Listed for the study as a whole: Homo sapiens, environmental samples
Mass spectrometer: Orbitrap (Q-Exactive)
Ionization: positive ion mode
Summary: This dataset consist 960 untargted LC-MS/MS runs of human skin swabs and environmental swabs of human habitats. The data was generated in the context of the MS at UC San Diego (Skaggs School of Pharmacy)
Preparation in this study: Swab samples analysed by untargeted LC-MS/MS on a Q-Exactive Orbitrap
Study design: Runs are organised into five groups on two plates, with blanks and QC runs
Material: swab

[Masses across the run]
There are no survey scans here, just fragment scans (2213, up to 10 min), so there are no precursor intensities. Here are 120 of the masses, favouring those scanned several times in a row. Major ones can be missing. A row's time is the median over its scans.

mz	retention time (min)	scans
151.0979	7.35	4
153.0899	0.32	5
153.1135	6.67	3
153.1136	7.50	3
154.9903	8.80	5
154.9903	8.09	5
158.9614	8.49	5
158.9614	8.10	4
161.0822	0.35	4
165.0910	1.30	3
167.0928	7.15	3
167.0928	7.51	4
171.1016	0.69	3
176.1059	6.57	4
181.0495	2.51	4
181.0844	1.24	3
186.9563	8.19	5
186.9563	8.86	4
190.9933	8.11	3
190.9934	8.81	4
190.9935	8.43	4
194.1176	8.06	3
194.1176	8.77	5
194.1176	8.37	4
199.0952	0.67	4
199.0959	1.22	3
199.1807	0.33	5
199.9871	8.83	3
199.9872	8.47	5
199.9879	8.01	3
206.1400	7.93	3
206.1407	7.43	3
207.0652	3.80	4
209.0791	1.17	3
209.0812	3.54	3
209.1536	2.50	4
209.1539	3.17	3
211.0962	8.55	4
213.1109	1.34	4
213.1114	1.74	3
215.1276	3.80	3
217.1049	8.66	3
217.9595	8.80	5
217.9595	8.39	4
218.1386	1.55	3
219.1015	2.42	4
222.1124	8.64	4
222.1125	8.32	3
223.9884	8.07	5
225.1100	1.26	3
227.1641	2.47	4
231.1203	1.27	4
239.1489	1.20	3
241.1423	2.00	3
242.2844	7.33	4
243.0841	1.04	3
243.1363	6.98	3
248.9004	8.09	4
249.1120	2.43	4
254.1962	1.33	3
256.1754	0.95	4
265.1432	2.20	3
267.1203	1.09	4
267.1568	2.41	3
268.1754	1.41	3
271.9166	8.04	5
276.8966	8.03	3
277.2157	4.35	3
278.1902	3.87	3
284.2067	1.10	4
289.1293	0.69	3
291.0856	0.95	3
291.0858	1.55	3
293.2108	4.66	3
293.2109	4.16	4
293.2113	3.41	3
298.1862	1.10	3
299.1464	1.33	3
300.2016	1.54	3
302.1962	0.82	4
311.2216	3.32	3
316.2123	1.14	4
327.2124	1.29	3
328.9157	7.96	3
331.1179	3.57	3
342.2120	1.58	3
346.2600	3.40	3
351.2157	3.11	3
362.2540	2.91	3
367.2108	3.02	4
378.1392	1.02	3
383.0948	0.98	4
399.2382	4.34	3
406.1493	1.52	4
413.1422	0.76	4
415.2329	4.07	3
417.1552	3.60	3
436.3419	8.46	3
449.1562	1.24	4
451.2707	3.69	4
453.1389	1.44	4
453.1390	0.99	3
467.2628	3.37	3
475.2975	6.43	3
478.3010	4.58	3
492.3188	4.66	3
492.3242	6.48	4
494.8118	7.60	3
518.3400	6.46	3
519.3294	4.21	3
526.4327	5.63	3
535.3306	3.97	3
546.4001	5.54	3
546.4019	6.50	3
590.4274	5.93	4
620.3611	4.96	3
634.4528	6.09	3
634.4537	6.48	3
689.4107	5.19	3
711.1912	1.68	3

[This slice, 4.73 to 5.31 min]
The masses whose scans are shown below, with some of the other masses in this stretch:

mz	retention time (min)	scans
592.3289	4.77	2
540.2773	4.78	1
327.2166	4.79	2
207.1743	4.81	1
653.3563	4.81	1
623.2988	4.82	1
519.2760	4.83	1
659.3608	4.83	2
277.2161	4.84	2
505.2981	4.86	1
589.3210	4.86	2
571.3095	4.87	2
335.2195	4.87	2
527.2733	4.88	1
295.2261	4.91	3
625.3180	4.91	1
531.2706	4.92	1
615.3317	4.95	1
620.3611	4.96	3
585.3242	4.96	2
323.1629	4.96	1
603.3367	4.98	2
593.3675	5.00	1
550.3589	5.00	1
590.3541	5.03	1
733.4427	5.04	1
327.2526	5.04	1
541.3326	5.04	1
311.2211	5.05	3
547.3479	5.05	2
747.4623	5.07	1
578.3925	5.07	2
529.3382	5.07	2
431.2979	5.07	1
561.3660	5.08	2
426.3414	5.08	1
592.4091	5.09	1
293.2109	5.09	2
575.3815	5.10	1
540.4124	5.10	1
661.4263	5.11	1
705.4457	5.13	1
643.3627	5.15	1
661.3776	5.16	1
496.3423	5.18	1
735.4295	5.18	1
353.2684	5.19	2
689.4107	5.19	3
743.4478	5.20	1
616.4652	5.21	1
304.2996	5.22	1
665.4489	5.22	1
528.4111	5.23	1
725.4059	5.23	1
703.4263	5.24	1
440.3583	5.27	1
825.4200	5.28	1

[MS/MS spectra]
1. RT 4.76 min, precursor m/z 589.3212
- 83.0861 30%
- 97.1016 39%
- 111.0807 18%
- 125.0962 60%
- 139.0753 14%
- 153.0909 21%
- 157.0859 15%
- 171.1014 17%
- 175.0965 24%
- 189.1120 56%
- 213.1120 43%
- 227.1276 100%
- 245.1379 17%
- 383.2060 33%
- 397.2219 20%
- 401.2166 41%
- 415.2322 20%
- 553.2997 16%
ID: Ion formula probably C29H49O12+.
Fragment ions: 83.0861: C6H11+ | 97.1016: C7H13+ | 111.0807: C7H11O+ | 139.0753: C8H11O2+ | 153.0909: C9H13O2+ | 157.0859: C8H13O3+ | 171.1014: C9H15O3+ | 175.0965: C8H15O4+ | 189.1120: C9H17O4+ | 213.1120: C11H17O4+ | 227.1276: C12H19O4+ | 245.1379: C12H21O5+ | 383.2060: C20H31O7+ | 397.2219: C21H33O7+ (C8H16O5 lost) | 401.2166: C20H33O8+ (C9H16O4 lost) | 415.2322: C21H35O8+ (C8H14O4 lost) | 553.2997: C29H45O10+ (2 H2O lost)

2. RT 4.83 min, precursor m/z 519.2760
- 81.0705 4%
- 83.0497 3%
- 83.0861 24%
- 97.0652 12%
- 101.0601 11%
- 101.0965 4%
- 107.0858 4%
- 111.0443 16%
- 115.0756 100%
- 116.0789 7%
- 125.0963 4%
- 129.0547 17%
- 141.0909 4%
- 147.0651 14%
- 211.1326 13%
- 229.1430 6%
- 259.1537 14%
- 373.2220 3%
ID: Low-mass fragments fit 115.0756 C6H11O2+, 111.0443 C6H7O2+, 101.0601 C5H9O2+, 97.0652 C6H9O+, 83.0861 C6H11+. Tentative formulas, best first: C29H43O6S+, score 0.24; C32H39O6+, score 0.08. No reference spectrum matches.

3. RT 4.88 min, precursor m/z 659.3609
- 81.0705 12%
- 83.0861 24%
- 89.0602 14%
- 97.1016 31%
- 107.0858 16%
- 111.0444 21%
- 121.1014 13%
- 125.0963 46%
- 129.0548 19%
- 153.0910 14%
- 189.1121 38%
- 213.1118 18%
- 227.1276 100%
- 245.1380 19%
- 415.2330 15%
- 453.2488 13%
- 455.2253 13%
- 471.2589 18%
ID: Low-mass fragments fit 129.0548 C6H9O3+, 121.1014 C9H13+, 111.0444 C6H7O2+, 107.0858 C8H11+, 97.1016 C7H13+, 89.0602 C4H9O2+, 83.0861 C6H11+, 81.0705 C6H9+. Tentative formulas, best first: C37H55O8S+, score 0.48. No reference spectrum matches.

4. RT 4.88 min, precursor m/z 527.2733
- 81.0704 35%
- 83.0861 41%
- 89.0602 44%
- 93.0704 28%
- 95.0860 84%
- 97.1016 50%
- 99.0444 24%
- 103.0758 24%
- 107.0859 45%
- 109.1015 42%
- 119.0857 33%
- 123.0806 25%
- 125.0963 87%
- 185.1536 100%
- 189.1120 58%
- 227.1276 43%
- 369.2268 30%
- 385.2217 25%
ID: Low-mass fragments fit 119.0857 C9H11+, 109.1015 C8H13+, 107.0859 C8H11+, 103.0758 C5H11O2+, 99.0444 C5H7O2+, 97.1016 C7H13+, 95.0860 C7H11+, 93.0704 C7H9+, 89.0602 C4H9O2+, 83.0861 C6H11+, 81.0704 C6H9+. Often a marker: 89.0602 (polyethylene glycol unit); isomers are possible. Formula: undetermined. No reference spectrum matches.

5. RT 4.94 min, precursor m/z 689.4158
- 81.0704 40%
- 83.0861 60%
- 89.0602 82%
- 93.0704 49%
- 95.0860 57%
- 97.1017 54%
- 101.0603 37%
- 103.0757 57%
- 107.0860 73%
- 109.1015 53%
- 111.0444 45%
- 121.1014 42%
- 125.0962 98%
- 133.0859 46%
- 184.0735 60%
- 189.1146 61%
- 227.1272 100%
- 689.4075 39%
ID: Low-mass fragments fit 121.1014 C9H13+, 111.0444 C6H7O2+, 109.1015 C8H13+, 107.0860 C8H11+, 103.0757 C5H11O2+, 101.0603 C5H9O2+, 97.1017 C7H13+, 95.0860 C7H11+, 93.0704 C7H9+, 89.0602 C4H9O2+, 83.0861 C6H11+, 81.0704 C6H9+. Often a marker: 89.0602 (polyethylene glycol unit); isomers are possible. Formula: undetermined. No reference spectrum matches.

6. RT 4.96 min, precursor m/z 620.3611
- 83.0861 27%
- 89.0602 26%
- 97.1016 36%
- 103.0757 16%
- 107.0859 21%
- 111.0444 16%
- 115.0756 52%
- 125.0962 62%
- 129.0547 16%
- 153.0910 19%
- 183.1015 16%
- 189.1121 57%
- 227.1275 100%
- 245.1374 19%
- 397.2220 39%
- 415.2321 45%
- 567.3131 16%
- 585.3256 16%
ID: Ion formula probably C30H54NO12+.
Fragment ions: 83.0861: C6H11+ | 89.0602: C4H9O2+ | 97.1016: C7H13+ | 103.0757: C5H11O2+ | 107.0859: C8H11+ | 111.0444: C6H7O2+ | 115.0756: C6H11O2+ | 129.0547: C6H9O3+ | 153.0910: C9H13O2+ | 183.1015: C10H15O3+ | 189.1121: C9H17O4+ | 227.1275: C12H19O4+ | 397.2220: C21H33O7+ | 415.2321: C21H35O8+ | 585.3256: C30H49O11+ (H2O + NH3 lost)

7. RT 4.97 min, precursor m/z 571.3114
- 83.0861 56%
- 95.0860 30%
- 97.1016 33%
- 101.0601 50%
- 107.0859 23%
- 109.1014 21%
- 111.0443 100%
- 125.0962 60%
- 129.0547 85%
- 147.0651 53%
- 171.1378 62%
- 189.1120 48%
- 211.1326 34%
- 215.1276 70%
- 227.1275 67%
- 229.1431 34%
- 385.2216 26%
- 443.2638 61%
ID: Ion formula probably C29H47O11+. This scan alone may not settle the call.
Fragment ions: 83.0861: C6H11+ | 95.0860: C7H11+ | 97.1016: C7H13+ | 101.0601: C5H9O2+ | 107.0859: C8H11+ | 109.1014: C8H13+ | 111.0443: C6H7O2+ | 129.0547: C6H9O3+ | 147.0651: C6H11O4+ | 171.1378: C10H19O2+ | 189.1120: C9H17O4+ | 211.1326: C12H19O3+ | 215.1276: C11H19O4+ | 227.1275: C12H19O4+ | 229.1431: C12H21O4+ | 385.2216: C20H33O7+ (C9H14O4 lost) | 443.2638: C23H39O8+ (C6H8O3 lost)

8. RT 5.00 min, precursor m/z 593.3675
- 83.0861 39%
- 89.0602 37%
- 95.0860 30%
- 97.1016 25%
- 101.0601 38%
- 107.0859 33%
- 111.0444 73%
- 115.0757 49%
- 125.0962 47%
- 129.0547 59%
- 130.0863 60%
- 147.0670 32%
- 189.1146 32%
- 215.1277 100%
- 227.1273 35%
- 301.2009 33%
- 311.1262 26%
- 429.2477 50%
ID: Ion formula probably C33H53O9+.
Fragment ions: 83.0861: C6H11+ | 95.0860: C7H11+ | 97.1016: C7H13+ | 101.0601: C5H9O2+ | 107.0859: C8H11+ | 111.0444: C6H7O2+ | 115.0757: C6H11O2+ | 129.0547: C6H9O3+ | 215.1277: C11H19O4+ | 227.1273: C12H19O4+ | 301.2009: C16H29O5+ | 429.2477: C22H37O8+ (C11H16O lost)

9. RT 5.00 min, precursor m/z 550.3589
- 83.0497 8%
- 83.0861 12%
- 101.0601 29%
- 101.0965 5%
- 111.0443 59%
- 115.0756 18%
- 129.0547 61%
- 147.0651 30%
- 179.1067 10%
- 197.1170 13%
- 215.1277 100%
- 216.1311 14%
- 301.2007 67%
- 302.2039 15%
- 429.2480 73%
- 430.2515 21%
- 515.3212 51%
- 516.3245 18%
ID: Likely formula C27H48O10 ([M+NH4]+, ion C27H52NO10+).
Fragment ions: 83.0497: C5H7O+ | 83.0861: C6H11+ | 101.0601: C5H9O2+ | 101.0965: C6H13O+ | 111.0443: C6H7O2+ | 115.0756: C6H11O2+ | 129.0547: C6H9O3+ | 147.0651: C6H11O4+ | 179.1067: C11H15O2+ | 197.1170: C11H17O3+ | 215.1277: C11H19O4+ | 301.2007: C16H29O5+ | 515.3212: C27H47O9+ (H2O + NH3 lost)

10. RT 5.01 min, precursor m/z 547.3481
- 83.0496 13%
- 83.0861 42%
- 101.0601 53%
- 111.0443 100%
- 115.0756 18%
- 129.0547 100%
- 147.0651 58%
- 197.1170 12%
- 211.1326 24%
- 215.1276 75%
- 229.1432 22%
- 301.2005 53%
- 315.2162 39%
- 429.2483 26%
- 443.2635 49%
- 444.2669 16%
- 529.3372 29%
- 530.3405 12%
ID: Mass differences fit H2O to 529.3372. Tentative formulas, best first: C28H51O10+, score 0.80; C29H47N4O6+, score 0.20. Top candidate: [M+H]+ of C28H50O10. Under C28H51O10+: assigned product ions: 529.3372 C28H49O9+, 443.2635 C23H39O8+, 429.2483 C22H37O8+, 315.2162 C17H31O5+, 301.2005 C16H29O5+, 229.1432 C12H21O4+, 215.1276 C11H19O4+, 211.1326 C12H19O3+, 197.1170 C11H17O3+, 147.0651 C6H11O4+, 129.0547 C6H9O3+, 115.0756 C6H11O2+, 111.0443 C6H7O2+, 101.0601 C5H9O2+, 83.0861 C6H11+, 83.0496 C5H7O+. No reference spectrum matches.

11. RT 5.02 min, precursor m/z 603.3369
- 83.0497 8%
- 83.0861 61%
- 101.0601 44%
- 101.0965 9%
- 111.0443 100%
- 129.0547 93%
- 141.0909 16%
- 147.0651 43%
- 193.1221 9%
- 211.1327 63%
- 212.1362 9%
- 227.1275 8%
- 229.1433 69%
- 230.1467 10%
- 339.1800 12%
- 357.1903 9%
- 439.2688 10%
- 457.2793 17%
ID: Ion formula probably C30H51O12+.
Fragment ions: 83.0497: C5H7O+ | 83.0861: C6H11+ | 101.0601: C5H9O2+ | 101.0965: C6H13O+ | 111.0443: C6H7O2+ | 129.0547: C6H9O3+ | 141.0909: C8H13O2+ | 147.0651: C6H11O4+ | 193.1221: C12H17O2+ | 211.1327: C12H19O3+ | 227.1275: C12H19O4+ | 229.1433: C12H21O4+ | 339.1800: C18H27O6+ | 357.1903: C18H29O7+ | 439.2688: C24H39O7+ (C6H12O5 lost) | 457.2793: C24H41O8+ (C6H10O4 lost)

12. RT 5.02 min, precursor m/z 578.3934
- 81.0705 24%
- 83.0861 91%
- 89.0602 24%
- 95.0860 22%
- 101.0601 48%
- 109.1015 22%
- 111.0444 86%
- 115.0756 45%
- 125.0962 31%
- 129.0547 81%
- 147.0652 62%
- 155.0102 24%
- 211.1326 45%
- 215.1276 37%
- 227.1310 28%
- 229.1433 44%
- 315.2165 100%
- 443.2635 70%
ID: Low-mass fragments fit 129.0547 C6H9O3+, 115.0756 C6H11O2+, 111.0444 C6H7O2+, 109.1015 C8H13+, 101.0601 C5H9O2+, 95.0860 C7H11+, 89.0602 C4H9O2+, 83.0861 C6H11+, 81.0705 C6H9+. Often a marker: 89.0602 (polyethylene glycol unit); isomers are possible. Formula: undetermined. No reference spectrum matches.

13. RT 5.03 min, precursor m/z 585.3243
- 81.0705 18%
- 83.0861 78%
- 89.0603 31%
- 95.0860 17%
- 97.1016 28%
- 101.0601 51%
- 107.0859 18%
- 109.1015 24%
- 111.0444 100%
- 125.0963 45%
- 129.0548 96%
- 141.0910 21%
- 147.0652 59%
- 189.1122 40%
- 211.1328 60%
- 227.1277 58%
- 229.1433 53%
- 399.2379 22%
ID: Ion formula probably C30H49O11+.
Fragment ions: 81.0705: C6H9+ | 83.0861: C6H11+ | 89.0603: C4H9O2+ | 95.0860: C7H11+ | 97.1016: C7H13+ | 101.0601: C5H9O2+ | 107.0859: C8H11+ | 109.1015: C8H13+ | 111.0444: C6H7O2+ | 129.0548: C6H9O3+ | 141.0910: C8H13O2+ | 147.0652: C6H11O4+ | 189.1122: C9H17O4+ | 211.1328: C12H19O3+ | 227.1277: C12H19O4+ | 229.1433: C12H21O4+ | 399.2379: C21H35O7+ (C9H14O4 lost)

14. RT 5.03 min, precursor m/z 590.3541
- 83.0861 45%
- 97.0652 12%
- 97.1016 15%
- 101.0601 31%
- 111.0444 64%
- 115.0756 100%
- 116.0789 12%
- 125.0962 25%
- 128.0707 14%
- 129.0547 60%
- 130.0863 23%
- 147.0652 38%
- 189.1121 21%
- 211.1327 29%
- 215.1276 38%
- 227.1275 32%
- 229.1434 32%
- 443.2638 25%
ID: Ion formula probably C29H52NO11+. This scan alone may not settle the call.
Fragment ions: 83.0861: C6H11+ | 97.0652: C6H9O+ | 97.1016: C7H13+ | 101.0601: C5H9O2+ | 111.0444: C6H7O2+ | 115.0756: C6H11O2+ | 129.0547: C6H9O3+ | 147.0652: C6H11O4+ | 189.1121: C9H17O4+ | 211.1327: C12H19O3+ | 215.1276: C11H19O4+ | 227.1275: C12H19O4+ | 229.1434: C12H21O4+ | 443.2638: C23H39O8+ (C6H13NO3 lost)

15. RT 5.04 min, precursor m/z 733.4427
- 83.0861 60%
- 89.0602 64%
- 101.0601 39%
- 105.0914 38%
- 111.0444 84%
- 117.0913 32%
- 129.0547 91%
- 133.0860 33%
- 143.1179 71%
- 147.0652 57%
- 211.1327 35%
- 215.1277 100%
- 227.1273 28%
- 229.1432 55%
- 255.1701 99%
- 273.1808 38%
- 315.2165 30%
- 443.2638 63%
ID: Low-mass fragments fit 129.0547 C6H9O3+, 117.0913 C6H13O2+, 111.0444 C6H7O2+, 105.0914 C5H13O2+, 101.0601 C5H9O2+, 89.0602 C4H9O2+, 83.0861 C6H11+. Often a marker: 89.0602 (polyethylene glycol unit); isomers are possible. Formula: undetermined. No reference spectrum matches.

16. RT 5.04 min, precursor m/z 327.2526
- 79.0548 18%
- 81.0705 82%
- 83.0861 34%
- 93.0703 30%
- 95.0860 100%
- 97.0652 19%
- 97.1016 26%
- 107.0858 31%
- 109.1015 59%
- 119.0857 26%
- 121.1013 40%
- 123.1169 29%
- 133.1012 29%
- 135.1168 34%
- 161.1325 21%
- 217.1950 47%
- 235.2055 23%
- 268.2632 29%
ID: Level 3: related to MG 18:2, with -C2H4 (-28.0313 Da). Likely C19H34O4, observed as [M+H]+. Probably C2H4 fewer (chain two carbons shorter); the site is not known. The scaffold is a hypothesis.
Fragment ions: 79.0548: C6H7+ | 81.0705: C6H9+ | 83.0861: C6H11+ | 93.0703: C7H9+ | 95.0860: C7H11+ | 97.0652: C6H9O+ | 97.1016: C7H13+ | 107.0858: C8H11+ | 109.1015: C8H13+ | 119.0857: C9H11+ | 121.1013: C9H13+ | 123.1169: C9H15+ | 135.1168: C10H15+ (C9H20O4 lost) | 161.1325: C12H17+ | 217.1950: C16H25+ | 235.2055: C16H27O+ (C3H8O3 lost)

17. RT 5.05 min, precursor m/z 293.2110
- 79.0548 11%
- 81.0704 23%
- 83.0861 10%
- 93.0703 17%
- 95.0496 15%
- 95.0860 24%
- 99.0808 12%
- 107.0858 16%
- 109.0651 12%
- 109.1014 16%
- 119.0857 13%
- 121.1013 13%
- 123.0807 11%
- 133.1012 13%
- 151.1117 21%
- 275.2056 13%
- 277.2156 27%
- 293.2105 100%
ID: Composition C18H29O3+; not identified further. Class: Fatty Acyls.
Fragment ions: 79.0548: C6H7+ | 81.0704: C6H9+ | 83.0861: C6H11+ | 93.0703: C7H9+ | 95.0496: C6H7O+ (C12H22O2 lost) | 95.0860: C7H11+ (C11H18O3 lost) | 99.0808: C6H11O+ (C12H18O2 lost) | 107.0858: C8H11+ (C10H18O3 lost) | 109.0651: C7H9O+ (C11H20O2 lost) | 109.1014: C8H13+ (C10H16O3 lost) | 119.0857: C9H11+ (C9H18O3 lost) | 121.1013: C9H13+ (C9H16O3 lost) | 151.1117: C10H15O+ (C8H14O2 lost) | 293.2105: C18H29O3+ precursor

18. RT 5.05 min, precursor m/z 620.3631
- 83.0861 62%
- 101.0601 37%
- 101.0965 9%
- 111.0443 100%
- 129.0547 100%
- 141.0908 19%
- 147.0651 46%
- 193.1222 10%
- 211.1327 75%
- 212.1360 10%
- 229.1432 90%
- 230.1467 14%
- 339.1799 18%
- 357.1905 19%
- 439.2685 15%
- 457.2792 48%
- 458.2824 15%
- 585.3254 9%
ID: Likely formula C30H50O12 ([M+NH4]+, ion C30H54NO12+).
Ranked candidates for C30H50O12 [M+NH4]+: 0.21 O=C(O)CCCCC(=O)OCCCCCCOC(=O)CCCCC(=O)OCCCCCCOC(=O)CCCCC(=O)O (in silico) | 0.79 something else
Fragment ions: 83.0861: C6H11+ | 101.0601: C5H9O2+ | 101.0965: C6H13O+ | 111.0443: C6H7O2+ | 129.0547: C6H9O3+ | 141.0908: C8H13O2+ | 147.0651: C6H11O4+ | 193.1222: C12H17O2+ | 211.1327: C12H19O3+ | 229.1432: C12H21O4+ | 339.1799: C18H27O6+ | 357.1905: C18H29O7+ | 439.2685: C24H39O7+ (C6H15NO5 lost) | 457.2792: C24H41O8+ (C6H13NO4 lost) | 585.3254: C30H49O11+ (H2O + NH3 lost)

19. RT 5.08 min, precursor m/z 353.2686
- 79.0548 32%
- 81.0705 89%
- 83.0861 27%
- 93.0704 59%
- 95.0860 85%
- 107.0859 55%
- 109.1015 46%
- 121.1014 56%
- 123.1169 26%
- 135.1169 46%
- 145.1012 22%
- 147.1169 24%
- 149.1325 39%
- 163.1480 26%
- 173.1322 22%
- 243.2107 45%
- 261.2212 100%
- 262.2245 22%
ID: Tentatively the lipid MG 18:3 (C21H36O4, [M+H]+).
Fragment ions: 79.0548: C6H7+ | 81.0705: C6H9+ | 83.0861: C6H11+ | 93.0704: C7H9+ | 95.0860: C7H11+ | 107.0859: C8H11+ | 109.1015: C8H13+ | 121.1014: C9H13+ | 123.1169: C9H15+ | 135.1169: C10H15+ | 145.1012: C11H13+ | 147.1169: C11H15+ | 149.1325: C11H17+ | 163.1480: C12H19+ (C9H18O4 lost) | 173.1322: C13H17+ | 243.2107: C18H27+ | 261.2212: C18H29O+ (C3H8O3 lost)

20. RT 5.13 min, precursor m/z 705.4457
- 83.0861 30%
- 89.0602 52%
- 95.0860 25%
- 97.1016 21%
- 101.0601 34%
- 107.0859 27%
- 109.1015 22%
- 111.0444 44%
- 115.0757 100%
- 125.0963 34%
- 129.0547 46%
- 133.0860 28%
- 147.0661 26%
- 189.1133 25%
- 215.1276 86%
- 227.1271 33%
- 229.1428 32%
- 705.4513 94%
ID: Low-mass fragments fit 129.0547 C6H9O3+, 115.0757 C6H11O2+, 111.0444 C6H7O2+, 109.1015 C8H13+, 107.0859 C8H11+, 101.0601 C5H9O2+, 97.1016 C7H13+, 95.0860 C7H11+, 89.0602 C4H9O2+, 83.0861 C6H11+. Often a marker: 89.0602 (polyethylene glycol unit); isomers are possible. Formula: undetermined. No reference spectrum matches.

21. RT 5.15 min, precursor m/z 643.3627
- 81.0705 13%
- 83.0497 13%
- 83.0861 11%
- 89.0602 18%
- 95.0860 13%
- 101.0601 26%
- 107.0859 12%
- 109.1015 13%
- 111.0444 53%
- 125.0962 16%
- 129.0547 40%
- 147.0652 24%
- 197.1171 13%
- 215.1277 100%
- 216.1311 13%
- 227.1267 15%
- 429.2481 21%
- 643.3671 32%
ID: Low-mass fragments fit 129.0547 C6H9O3+, 111.0444 C6H7O2+, 109.1015 C8H13+, 107.0859 C8H11+, 101.0601 C5H9O2+, 95.0860 C7H11+, 89.0602 C4H9O2+, 83.0861 C6H11+, 83.0497 C5H7O+, 81.0705 C6H9+. Often a marker: 89.0602 (polyethylene glycol unit); isomers are possible. Formula: undetermined. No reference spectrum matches.

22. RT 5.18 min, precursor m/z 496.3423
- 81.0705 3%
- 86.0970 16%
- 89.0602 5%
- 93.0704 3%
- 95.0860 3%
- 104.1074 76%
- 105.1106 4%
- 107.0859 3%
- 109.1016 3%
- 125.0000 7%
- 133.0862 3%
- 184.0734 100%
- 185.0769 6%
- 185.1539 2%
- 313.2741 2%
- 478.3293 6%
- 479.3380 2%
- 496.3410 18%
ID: Composition C24H51NO7P+; not identified further. Class: Glycerophospholipids.
Fragment ions: 86.0970: C5H12N+ | 104.1074: C5H14NO+ | 125.0000: C2H6O4P+ | 184.0734: C5H15NO4P+ | 478.3293: C24H49NO6P+ (H2O lost) | 496.3410: C24H51NO7P+ precursor

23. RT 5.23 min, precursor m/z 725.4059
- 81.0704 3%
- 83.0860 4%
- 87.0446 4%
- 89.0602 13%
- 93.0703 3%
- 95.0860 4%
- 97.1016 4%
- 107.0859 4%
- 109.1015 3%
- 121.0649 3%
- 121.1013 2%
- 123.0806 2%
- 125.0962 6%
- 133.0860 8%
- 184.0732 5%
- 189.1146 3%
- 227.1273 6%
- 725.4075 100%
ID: Low-mass fragments fit 121.1013 C9H13+, 121.0649 C8H9O+, 109.1015 C8H13+, 107.0859 C8H11+, 97.1016 C7H13+, 95.0860 C7H11+, 93.0703 C7H9+, 89.0602 C4H9O2+, 87.0446 C4H7O2+, 83.0860 C6H11+, 81.0704 C6H9+. Often a marker: 89.0602 (polyethylene glycol unit); isomers are possible. Tentative formulas, best first: C33H61N2O15+, score 0.19. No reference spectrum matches.

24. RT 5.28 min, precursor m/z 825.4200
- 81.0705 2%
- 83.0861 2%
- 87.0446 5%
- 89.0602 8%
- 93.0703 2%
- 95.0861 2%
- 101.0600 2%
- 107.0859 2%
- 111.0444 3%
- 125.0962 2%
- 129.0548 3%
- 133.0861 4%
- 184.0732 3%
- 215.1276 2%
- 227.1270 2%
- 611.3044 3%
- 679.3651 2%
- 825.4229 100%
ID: Mass differences fit C6H10O4 to 679.3651. Low-mass fragments fit 129.0548 C6H9O3+, 111.0444 C6H7O2+, 107.0859 C8H11+, 101.0600 C5H9O2+, 95.0861 C7H11+, 93.0703 C7H9+, 89.0602 C4H9O2+, 87.0446 C4H7O2+, 83.0861 C6H11+, 81.0705 C6H9+. Often a marker: 89.0602 (polyethylene glycol unit); isomers are possible. Formula: undetermined. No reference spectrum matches.

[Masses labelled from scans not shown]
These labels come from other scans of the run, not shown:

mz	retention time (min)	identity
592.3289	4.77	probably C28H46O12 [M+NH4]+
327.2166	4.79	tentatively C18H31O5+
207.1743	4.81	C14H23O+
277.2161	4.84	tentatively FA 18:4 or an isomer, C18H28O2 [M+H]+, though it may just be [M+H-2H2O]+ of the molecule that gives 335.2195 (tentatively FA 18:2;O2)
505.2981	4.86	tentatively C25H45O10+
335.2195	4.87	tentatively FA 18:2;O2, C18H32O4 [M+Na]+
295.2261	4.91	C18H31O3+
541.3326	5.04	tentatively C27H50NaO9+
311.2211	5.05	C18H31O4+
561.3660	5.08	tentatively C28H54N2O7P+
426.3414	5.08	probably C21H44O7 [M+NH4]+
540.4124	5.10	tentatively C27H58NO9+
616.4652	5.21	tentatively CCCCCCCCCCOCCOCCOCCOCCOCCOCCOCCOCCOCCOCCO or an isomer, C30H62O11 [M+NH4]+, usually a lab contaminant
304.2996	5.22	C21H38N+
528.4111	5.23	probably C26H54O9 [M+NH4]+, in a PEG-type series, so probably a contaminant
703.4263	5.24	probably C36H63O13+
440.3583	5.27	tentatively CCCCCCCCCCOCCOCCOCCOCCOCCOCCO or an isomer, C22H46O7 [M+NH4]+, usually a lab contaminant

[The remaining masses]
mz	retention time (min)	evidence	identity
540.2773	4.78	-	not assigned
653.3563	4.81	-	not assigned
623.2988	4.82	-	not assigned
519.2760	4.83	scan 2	not assigned
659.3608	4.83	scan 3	not assigned
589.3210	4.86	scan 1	tentatively C29H49O12+
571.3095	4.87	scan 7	tentatively C29H47O11+
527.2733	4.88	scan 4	not assigned
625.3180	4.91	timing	probably [M+Na]+ of the molecule that gives 620.3611 (C30H50O12)
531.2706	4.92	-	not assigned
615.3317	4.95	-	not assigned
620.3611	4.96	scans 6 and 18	probably C30H50O12 [M+NH4]+
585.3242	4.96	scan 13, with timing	probably [M+H-H2O]+ of the molecule that gives 620.3611 (C30H50O12)
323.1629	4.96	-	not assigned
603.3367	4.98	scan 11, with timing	probably [M+H]+ of the molecule that gives 620.3611 (C30H50O12)
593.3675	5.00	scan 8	tentatively C33H53O9+
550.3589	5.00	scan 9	probably C27H48O10 [M+NH4]+
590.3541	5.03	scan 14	tentatively C29H52NO11+
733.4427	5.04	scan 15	not assigned
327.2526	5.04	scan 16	probably C19H34O4 [M+H]+
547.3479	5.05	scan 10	not assigned
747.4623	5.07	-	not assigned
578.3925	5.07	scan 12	not assigned
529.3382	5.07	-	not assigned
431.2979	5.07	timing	probably [M+Na]+ of the molecule that gives 426.3414 (C21H44O7)
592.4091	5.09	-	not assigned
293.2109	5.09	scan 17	C18H29O3+
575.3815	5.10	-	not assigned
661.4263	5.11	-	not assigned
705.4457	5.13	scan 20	not assigned
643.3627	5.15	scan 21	not assigned
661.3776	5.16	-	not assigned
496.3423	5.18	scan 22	C24H51NO7P+
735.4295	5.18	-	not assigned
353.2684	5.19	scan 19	tentatively MG 18:3, C21H36O4 [M+H]+, though it lies in a PEG-type series
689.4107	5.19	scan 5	not assigned
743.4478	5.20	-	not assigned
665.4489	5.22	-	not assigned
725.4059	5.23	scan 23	not assigned
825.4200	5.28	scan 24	not assigned

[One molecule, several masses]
- At 4.96 min, 4 masses probably come from one molecule, C30H50O12: 620.3611 [M+NH4]+, 603.3367 [M+H]+, 625.3180 [M+Na]+ and 585.3242 [M+H-H2O]+.
- At 5.08 min, 2 masses probably come from one molecule, C21H44O7: 426.3414 [M+NH4]+ and 431.2979 [M+Na]+.